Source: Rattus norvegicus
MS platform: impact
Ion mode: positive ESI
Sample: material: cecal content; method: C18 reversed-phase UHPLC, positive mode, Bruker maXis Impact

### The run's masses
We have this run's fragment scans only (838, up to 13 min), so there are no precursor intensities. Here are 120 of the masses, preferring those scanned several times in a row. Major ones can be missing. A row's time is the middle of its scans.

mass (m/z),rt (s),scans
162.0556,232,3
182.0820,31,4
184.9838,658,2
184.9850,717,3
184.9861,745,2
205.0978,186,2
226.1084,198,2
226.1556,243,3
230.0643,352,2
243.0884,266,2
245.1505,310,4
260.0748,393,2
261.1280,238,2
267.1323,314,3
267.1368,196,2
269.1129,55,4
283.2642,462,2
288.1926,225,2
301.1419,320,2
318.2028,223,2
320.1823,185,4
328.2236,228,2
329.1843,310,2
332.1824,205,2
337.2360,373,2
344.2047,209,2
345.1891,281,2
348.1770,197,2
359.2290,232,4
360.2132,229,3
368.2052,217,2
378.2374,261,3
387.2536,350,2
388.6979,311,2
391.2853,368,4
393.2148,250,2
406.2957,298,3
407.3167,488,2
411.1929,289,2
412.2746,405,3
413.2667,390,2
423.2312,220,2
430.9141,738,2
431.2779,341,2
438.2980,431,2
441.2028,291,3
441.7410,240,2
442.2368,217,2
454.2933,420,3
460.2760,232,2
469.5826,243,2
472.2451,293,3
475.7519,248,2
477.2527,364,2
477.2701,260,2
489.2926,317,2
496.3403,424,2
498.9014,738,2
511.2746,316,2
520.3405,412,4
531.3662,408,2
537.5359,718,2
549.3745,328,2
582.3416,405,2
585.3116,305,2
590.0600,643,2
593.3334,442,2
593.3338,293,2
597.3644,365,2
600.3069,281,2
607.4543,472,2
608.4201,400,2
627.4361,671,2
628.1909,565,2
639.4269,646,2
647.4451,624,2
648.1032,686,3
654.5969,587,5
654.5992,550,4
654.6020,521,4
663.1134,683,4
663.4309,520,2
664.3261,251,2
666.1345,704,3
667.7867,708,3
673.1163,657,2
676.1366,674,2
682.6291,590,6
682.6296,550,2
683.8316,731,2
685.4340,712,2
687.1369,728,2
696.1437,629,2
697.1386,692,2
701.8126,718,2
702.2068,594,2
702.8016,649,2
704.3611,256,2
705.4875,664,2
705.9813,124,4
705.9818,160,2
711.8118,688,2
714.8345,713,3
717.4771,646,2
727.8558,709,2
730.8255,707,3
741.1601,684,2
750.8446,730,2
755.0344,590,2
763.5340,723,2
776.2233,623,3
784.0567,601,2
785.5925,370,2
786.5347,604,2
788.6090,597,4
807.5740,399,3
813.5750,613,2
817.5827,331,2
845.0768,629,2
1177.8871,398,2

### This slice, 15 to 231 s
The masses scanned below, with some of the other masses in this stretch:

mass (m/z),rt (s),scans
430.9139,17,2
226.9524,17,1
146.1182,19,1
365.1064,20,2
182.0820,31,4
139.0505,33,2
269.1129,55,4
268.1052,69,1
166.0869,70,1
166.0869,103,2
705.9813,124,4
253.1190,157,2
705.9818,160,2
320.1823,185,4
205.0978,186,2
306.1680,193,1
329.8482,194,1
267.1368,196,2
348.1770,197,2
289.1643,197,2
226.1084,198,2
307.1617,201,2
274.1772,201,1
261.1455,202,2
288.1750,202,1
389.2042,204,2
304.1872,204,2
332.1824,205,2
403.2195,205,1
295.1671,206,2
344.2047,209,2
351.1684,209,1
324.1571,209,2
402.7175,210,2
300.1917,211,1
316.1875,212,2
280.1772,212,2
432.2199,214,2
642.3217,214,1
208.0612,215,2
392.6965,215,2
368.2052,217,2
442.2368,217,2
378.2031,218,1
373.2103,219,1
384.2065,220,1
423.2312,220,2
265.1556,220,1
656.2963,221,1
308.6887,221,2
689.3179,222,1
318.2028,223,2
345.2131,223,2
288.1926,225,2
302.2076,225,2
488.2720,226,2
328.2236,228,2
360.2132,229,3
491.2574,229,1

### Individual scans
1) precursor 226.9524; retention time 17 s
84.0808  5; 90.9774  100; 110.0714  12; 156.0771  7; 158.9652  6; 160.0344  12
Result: Likely salt cluster ion. Estimated probability 0.80.

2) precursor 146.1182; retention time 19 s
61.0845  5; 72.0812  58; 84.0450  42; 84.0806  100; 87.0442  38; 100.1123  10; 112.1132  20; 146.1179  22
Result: Ion formula C7H16NO2+; adduct and structure open. Estimated probability 0.99.
Peak formulas, by exact mass:
- 146.1179 = C7H16NO2+ (precursor)
- 100.1123 = C6H14N+
- 87.0442 = C4H7O2+
- 84.0806 = C5H10N+
- 84.0450 = C4H6NO+
- 72.0812 = C4H10N+

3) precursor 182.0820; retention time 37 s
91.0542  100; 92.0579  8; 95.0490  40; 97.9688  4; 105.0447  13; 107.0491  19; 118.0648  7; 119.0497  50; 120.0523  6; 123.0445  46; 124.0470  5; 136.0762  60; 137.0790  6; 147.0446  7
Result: Tyrosine, C9H11NO3, [M+H]+, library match (level 2). SMILES NC(Cc1ccc(O)cc1)C(=O)O. Belongs to Carboxylic acids and derivatives.
Peak formulas, by exact mass:
- 147.0446 = C9H7O2+
- 136.0762 = C8H10NO+ tyrosine immonium
- 123.0445 = C7H7O2+
- 119.0497 = C8H7O+
- 118.0648 = C8H8N+
- 107.0491 = C7H7O+ hydroxybenzyl
- 95.0490 = C6H7O+
- 91.0542 = C7H7+ benzyl/tropylium

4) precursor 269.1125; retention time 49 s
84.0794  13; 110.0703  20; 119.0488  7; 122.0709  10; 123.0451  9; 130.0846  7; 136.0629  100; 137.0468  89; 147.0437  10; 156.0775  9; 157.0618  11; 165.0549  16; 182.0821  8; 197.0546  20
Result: Small ions: 123.0451 C7H7O2+, 122.0709 C6H8N3+. Formula candidates: C12H17N2O5+ 0.15.

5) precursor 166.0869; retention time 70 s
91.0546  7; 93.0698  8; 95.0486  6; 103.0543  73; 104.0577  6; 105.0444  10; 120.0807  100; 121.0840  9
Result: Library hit: Phenylalanine; C9H11NO2; [M+H]+; c1ccccc1CC(N)C(=O)O.
Peak formulas, by exact mass:
- 120.0807 = C8H10N+ phenylalanine immonium
- 103.0543 = C8H7+
- 95.0486 = C6H7O+
- 93.0698 = C7H9+
- 91.0546 = C7H7+ benzyl/tropylium

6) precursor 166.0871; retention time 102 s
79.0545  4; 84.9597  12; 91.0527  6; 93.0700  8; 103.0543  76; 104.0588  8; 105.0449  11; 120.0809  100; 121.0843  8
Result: [M+H]+, C9H11NO2, NC(Cc1ccccc1)C(=O)O, Phenylalanine [level 2].
Peak formulas, by exact mass:
- 120.0809 = C8H10N+ phenylalanine immonium
- 103.0543 = C8H7+
- 93.0700 = C7H9+
- 79.0545 = C6H7+

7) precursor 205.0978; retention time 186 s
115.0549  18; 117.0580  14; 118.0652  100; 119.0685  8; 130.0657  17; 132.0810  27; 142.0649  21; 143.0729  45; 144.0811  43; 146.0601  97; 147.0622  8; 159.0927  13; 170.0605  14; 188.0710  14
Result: Level 2: Tryptophan | C11H12N2O2 | [M+H]+ | OC(=O)C(N)Cc1c[nH]c2ccccc12. Compound class: Organoheterocyclic compounds / Indoles and derivatives.
Peak formulas, by exact mass:
- 188.0710 = C11H10NO2+
- 170.0605 = C11H8NO+
- 159.0927 = C10H11N2+ tryptophan immonium
- 146.0601 = C9H8NO+
- 144.0811 = C10H10N+
- 143.0729 = C10H9N+•
- 142.0649 = C10H8N+
- 132.0810 = C9H10N+
- 130.0657 = C9H8N+ indolylmethyl (quinolinium)
- 118.0652 = C8H8N+
- 117.0580 = C8H7N+•
- 115.0549 = C9H7+

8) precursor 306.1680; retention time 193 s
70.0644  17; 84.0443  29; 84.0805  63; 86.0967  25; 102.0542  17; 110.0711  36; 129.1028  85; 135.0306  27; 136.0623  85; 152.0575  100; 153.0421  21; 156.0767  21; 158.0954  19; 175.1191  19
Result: Small ions: 156.0767 C6H10N3O2+, 129.1028 C6H13N2O+, 110.0711 C5H8N3+, 102.0542 C4H8NO2+, 86.0967 C5H12N+, 84.0805 C5H10N+, 84.0443 C4H6NO+, 70.0644 C4H8N+.

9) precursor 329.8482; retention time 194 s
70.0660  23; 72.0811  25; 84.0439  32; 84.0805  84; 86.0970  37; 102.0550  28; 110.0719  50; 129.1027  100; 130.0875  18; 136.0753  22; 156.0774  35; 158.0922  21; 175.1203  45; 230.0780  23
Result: Small ions: 129.1027 C6H13N2O+, 102.0550 C4H8NO2+, 86.0970 C5H12N+, 84.0805 C5H10N+, 84.0439 C4H6NO+, 72.0811 C4H10N+, 70.0660 C4H8N+.

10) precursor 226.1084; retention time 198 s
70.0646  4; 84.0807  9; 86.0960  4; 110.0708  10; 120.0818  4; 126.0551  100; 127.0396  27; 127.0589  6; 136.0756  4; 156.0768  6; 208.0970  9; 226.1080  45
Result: Tentative composition C11H16NO4+. Estimated probability 0.65.
Peak formulas, by exact mass:
- 226.1080 = C11H16NO4+ (precursor)
- 208.0970 = C11H14NO3+
- 136.0756 = C8H10NO+
- 127.0396 = C6H7O3+
- 126.0551 = C6H8NO2+
- 120.0818 = C8H10N+
- 86.0960 = C5H12N+
- 84.0807 = C5H10N+
- 70.0646 = C4H8N+

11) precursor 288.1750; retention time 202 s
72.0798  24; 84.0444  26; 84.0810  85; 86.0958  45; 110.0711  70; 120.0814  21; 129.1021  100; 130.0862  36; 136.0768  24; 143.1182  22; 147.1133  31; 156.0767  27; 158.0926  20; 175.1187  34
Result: Small ions: 158.0926 C6H12N3O2+, 156.0767 C6H10N3O2+, 110.0711 C5H8N3+, 86.0958 C5H12N+, 84.0810 C5H10N+, 84.0444 C4H6NO+. Formula candidates: C13H26N3O2S+ 0.33.

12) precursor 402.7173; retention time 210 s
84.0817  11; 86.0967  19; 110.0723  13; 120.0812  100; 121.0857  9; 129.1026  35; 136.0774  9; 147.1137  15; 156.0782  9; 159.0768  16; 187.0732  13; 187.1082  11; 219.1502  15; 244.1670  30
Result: Small ions: 159.0768 C6H11N2O3+, 120.0812 C8H10N+, 86.0967 C5H12N+, 84.0817 C5H10N+.

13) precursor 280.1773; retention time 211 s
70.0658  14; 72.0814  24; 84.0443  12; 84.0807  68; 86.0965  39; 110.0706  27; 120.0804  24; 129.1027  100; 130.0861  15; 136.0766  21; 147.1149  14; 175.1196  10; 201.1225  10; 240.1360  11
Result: Small ions: 129.1027 C6H13N2O+, 120.0804 C8H10N+, 86.0965 C5H12N+, 84.0807 C5H10N+, 72.0814 C4H10N+, 70.0658 C4H8N+. Formula candidates: C13H22N5O2+ 0.18.

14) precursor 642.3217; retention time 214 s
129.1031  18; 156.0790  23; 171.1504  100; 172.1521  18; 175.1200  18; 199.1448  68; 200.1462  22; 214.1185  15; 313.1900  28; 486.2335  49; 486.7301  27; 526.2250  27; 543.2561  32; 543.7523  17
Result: Small ions: 171.1504 C9H19N2O+, 129.1031 C6H13N2O+.

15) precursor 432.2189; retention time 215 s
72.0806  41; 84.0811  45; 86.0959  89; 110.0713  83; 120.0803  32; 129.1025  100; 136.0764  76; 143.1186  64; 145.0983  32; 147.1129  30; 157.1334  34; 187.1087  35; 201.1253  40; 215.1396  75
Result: Small ions: 147.1129 C6H15N2O2+, 143.1186 C7H15N2O+, 136.0764 C8H10NO+, 120.0803 C8H10N+, 110.0713 C5H8N3+, 86.0959 C5H12N+, 84.0811 C5H10N+, 72.0806 C4H10N+.

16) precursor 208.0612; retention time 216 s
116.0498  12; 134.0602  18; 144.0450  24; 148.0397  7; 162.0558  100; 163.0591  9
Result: C10H10NO4+; most likely C10H9NO4 as [M+H]+. No structure assigned. Estimated probability 1.00. Likely class: Indoles and derivatives.
Structure candidates for C10H9NO4 [M+H]+, most likely first:
- 2-(7-hydroxy-2-oxo-1,3-dihydroindol-3-yl)acetic acid, O=C(O)CC1C(=O)Nc2c(O)cccc21: 14%
- 2-(6-hydroxy-2-oxo-1,3-dihydroindol-3-yl)acetic acid, O=C(O)CC1C(=O)Nc2cc(O)ccc21: 5%
- 2-(5-hydroxy-2-oxo-1,3-dihydroindol-3-yl)acetic acid, O=C(O)CC1C(=O)Nc2ccc(O)cc21 (in silico): 3%
- not listed: 78%
Peak formulas, by exact mass:
- 162.0558 = C9H8NO2+
- 148.0397 = C8H6NO2+
- 144.0450 = C9H6NO+
- 134.0602 = C8H8NO+
- 116.0498 = C8H6N+

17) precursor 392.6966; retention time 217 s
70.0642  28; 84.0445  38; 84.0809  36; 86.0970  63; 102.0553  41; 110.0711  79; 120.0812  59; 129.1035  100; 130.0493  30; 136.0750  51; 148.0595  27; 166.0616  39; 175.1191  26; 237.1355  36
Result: Small ions: 130.0493 C5H8NO3+, 129.1035 C6H13N2O+, 120.0812 C8H10N+, 110.0711 C5H8N3+, 102.0553 C4H8NO2+, 86.0970 C5H12N+, 84.0809 C5H10N+, 84.0445 C4H6NO+.

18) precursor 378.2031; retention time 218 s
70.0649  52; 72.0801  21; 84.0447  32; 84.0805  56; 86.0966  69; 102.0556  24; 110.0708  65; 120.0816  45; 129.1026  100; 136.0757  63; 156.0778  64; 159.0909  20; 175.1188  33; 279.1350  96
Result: Small ions: 120.0816 C8H10N+, 110.0708 C5H8N3+, 102.0556 C4H8NO2+, 86.0966 C5H12N+, 84.0805 C5H10N+, 84.0447 C4H6NO+, 72.0801 C4H10N+, 70.0649 C4H8N+. Formula candidates: C19H28N3O5+ 0.23.

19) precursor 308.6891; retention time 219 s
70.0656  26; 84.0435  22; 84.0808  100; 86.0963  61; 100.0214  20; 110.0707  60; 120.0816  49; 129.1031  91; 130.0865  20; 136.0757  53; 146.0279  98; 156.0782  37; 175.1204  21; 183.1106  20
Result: Small ions: 86.0963 C5H12N+, 84.0808 C5H10N+, 70.0656 C4H8N+.

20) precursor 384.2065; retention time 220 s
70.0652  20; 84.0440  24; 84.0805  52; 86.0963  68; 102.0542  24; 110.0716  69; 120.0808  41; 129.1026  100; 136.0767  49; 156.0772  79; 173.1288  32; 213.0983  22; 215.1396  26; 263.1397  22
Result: Small ions: 136.0767 C8H10NO+, 120.0808 C8H10N+, 86.0963 C5H12N+, 84.0805 C5H10N+, 84.0440 C4H6NO+, 70.0652 C4H8N+.

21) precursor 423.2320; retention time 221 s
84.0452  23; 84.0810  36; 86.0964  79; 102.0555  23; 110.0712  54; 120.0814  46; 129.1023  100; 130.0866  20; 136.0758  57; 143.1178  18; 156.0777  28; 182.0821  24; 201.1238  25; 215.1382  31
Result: Small ions: 120.0814 C8H10N+, 110.0712 C5H8N3+, 102.0555 C4H8NO2+, 86.0964 C5H12N+, 84.0810 C5H10N+, 84.0452 C4H6NO+.

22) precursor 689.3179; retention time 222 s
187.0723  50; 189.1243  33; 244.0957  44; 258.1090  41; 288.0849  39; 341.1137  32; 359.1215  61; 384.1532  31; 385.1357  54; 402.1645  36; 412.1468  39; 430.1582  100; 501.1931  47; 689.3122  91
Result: No annotation.

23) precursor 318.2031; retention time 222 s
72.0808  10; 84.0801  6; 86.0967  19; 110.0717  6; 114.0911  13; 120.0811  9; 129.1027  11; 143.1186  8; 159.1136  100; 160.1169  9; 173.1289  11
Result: C14H28N3O5+; most likely C14H27N3O5 as [M+H]+. No structure assigned. Estimated probability 0.95. Likely class: Carboxylic acids and derivatives.
Structure candidates for C14H27N3O5 [M+H]+, most likely first:
- Ser-Val-Ile, CCC(C)C(NC(=O)C(NC(=O)C(N)CO)C(C)C)C(=O)O: 20%
- Ser-Val-Leu, CC(C)CC(NC(=O)C(NC(=O)C(N)CO)C(C)C)C(=O)O: 15%
- Ser-Leu-Val, CC(C)CC(NC(=O)C(N)CO)C(=O)NC(C(=O)O)C(C)C: 7%
- not listed: 58%
Peak formulas, by exact mass:
- 173.1289 = C8H17N2O2+
- 159.1136 = C7H15N2O2+
- 143.1186 = C7H15N2O+
- 129.1027 = C6H13N2O+
- 120.0811 = C8H10N+
- 114.0911 = C6H12NO+
- 110.0717 = C5H8N3+
- 86.0967 = C5H12N+
- 84.0801 = C5H10N+
- 72.0808 = C4H10N+

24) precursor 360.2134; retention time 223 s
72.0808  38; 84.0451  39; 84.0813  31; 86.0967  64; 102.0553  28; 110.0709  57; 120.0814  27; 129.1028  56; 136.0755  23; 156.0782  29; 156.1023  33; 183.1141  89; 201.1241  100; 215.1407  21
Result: Tentatively Glu-Leu-Val, CC(C)CC(NC(=O)C(N)CCC(=O)O)C(=O)NC(C(=O)O)C(C)C or a related isomer (C16H29N3O6, [M+H]+). Estimated probability 0.51.
Peak formulas, by exact mass:
- 215.1407 = C10H19N2O3+
- 201.1241 = C9H17N2O3+
- 183.1141 = C9H15N2O2+
- 156.1023 = C8H14NO2+
- 136.0755 = C8H10NO+
- 129.1028 = C6H13N2O+
- 120.0814 = C8H10N+
- 110.0709 = C5H8N3+
- 102.0553 = C4H8NO2+
- 86.0967 = C5H12N+
- 84.0813 = C5H10N+
- 84.0451 = C4H6NO+
- 72.0808 = C4H10N+

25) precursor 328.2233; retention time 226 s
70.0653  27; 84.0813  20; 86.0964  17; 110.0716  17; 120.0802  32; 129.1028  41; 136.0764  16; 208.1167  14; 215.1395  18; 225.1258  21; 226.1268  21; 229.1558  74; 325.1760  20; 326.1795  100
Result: Tentative composition C16H30N3O4+. Estimated probability 0.54.
Peak formulas, by exact mass:
- 229.1558 = C11H21N2O3+
- 215.1395 = C10H19N2O3+
- 136.0764 = C8H10NO+
- 129.1028 = C6H13N2O+
- 120.0802 = C8H10N+
- 110.0716 = C5H8N3+
- 86.0964 = C5H12N+
- 84.0813 = C5H10N+
- 70.0653 = C4H8N+

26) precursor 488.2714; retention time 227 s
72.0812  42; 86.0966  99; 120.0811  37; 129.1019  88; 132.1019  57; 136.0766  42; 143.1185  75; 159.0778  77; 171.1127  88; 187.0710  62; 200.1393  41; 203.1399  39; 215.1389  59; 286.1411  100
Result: C21H38N5O8+; most likely C21H37N5O8 as [M+H]+. No structure assigned. This scan alone may not settle the call. Estimated probability 0.74.
Peak formulas, by exact mass:
- 286.1411 = C12H20N3O5+
- 215.1389 = C10H19N2O3+
- 203.1399 = C9H19N2O3+
- 200.1393 = C9H18N3O2+
- 187.0710 = C7H11N2O4+
- 171.1127 = C8H15N2O2+
- 159.0778 = C6H11N2O3+
- 143.1185 = C7H15N2O+
- 136.0766 = C8H10NO+
- 132.1019 = C6H14NO2+
- 129.1019 = C6H13N2O+
- 120.0811 = C8H10N+
- 86.0966 = C5H12N+
- 72.0812 = C4H10N+

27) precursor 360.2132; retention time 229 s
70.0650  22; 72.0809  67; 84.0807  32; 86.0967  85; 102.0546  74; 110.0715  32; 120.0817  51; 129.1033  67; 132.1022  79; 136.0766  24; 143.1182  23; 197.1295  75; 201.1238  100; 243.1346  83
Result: C16H30N3O6+; most likely C16H29N3O6 as [M+H]+. No structure assigned. Estimated probability 0.97.
Structure candidates for C16H29N3O6 [M+H]+, most likely first:
- Val-Glu-Leu, CC(C)CC(NC(=O)C(CCC(=O)O)NC(=O)C(N)C(C)C)C(=O)O: 11%
- Glu-Leu-Val, CC(C)CC(NC(=O)C(N)CCC(=O)O)C(=O)NC(C(=O)O)C(C)C: 6%
- Val-Glu-Ile, CCC(C)C(NC(=O)C(CCC(=O)O)NC(=O)C(N)C(C)C)C(=O)O: 6%
- Glu-Val-Leu, CC(C)CC(NC(=O)C(NC(=O)C(N)CCC(=O)O)C(C)C)C(=O)O: 4%
- Glu-Ile-Val, CCC(C)C(NC(=O)C(N)CCC(=O)O)C(=O)NC(C(=O)O)C(C)C: 3%
- not listed: 70%
Peak formulas, by exact mass:
- 243.1346 = C11H19N2O4+
- 201.1238 = C9H17N2O3+
- 197.1295 = C10H17N2O2+
- 143.1182 = C7H15N2O+
- 136.0766 = C8H10NO+
- 132.1022 = C6H14NO2+
- 129.1033 = C6H13N2O+
- 120.0817 = C8H10N+
- 110.0715 = C5H8N3+
- 102.0546 = C4H8NO2+
- 86.0967 = C5H12N+
- 84.0807 = C5H10N+
- 72.0809 = C4H10N+
- 70.0650 = C4H8N+

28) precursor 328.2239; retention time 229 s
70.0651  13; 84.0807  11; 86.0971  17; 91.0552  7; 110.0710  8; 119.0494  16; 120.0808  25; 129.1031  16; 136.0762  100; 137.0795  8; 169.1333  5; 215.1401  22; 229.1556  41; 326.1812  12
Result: C16H30N3O4+; most likely C16H29N3O4 as [M+H]+. No structure assigned. Estimated probability 0.90.
Peak formulas, by exact mass:
- 229.1556 = C11H21N2O3+
- 215.1401 = C10H19N2O3+
- 169.1333 = C9H17N2O+
- 136.0762 = C8H10NO+
- 129.1031 = C6H13N2O+
- 120.0808 = C8H10N+
- 119.0494 = C8H7O+
- 110.0710 = C5H8N3+
- 91.0552 = C7H7+
- 86.0971 = C5H12N+
- 84.0807 = C5H10N+
- 70.0651 = C4H8N+

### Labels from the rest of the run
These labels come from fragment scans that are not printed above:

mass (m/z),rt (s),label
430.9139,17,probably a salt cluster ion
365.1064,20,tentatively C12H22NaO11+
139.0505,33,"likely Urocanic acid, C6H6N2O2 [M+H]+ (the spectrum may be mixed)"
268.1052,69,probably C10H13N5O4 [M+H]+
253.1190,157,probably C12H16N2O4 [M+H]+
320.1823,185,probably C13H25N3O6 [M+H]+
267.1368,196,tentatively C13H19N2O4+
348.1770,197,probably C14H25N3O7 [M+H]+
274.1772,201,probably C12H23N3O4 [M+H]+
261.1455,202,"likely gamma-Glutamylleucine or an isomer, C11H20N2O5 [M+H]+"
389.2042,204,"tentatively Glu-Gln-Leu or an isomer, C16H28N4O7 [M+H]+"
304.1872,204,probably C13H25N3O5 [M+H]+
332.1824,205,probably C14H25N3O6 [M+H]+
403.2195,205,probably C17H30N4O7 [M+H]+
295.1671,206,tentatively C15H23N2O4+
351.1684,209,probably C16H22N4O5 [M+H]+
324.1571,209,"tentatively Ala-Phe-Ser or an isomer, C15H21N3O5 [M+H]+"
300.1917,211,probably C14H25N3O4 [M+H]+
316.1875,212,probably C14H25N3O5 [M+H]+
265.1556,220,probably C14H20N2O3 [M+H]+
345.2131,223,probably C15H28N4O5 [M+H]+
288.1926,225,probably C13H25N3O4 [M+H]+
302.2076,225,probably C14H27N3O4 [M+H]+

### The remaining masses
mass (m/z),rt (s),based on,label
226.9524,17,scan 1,probably a salt cluster ion
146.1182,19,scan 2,C7H16NO2+
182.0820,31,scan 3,"putatively Tyrosine, C9H11NO3 [M+H]+"
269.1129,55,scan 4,unlabelled
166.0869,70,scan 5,"putatively Phenylalanine, C9H11NO2 [M+H]+"
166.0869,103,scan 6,"putatively Phenylalanine, C9H11NO2 [M+H]+"
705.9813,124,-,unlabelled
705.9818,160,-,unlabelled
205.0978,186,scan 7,"putatively Tryptophan, C11H12N2O2 [M+H]+"
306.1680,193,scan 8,unlabelled
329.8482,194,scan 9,unlabelled
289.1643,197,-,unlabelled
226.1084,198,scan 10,tentatively C11H16NO4+
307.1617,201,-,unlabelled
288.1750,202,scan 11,unlabelled
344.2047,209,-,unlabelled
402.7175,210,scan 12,unlabelled
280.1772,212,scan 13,unlabelled
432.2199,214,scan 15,unlabelled
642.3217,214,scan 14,unlabelled
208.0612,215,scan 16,probably C10H9NO4 [M+H]+
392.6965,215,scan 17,unlabelled
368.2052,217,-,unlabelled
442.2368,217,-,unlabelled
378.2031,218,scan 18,unlabelled
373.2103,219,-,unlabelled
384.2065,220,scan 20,unlabelled
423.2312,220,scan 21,unlabelled
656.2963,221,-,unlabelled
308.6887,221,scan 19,unlabelled
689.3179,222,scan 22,unlabelled
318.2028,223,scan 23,probably C14H27N3O5 [M+H]+
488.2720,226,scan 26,probably C21H37N5O8 [M+H]+
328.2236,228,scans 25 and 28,probably C16H29N3O4 [M+H]+
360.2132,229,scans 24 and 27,"tentatively Glu-Leu-Val or an isomer, C16H29N3O6 [M+H]+"
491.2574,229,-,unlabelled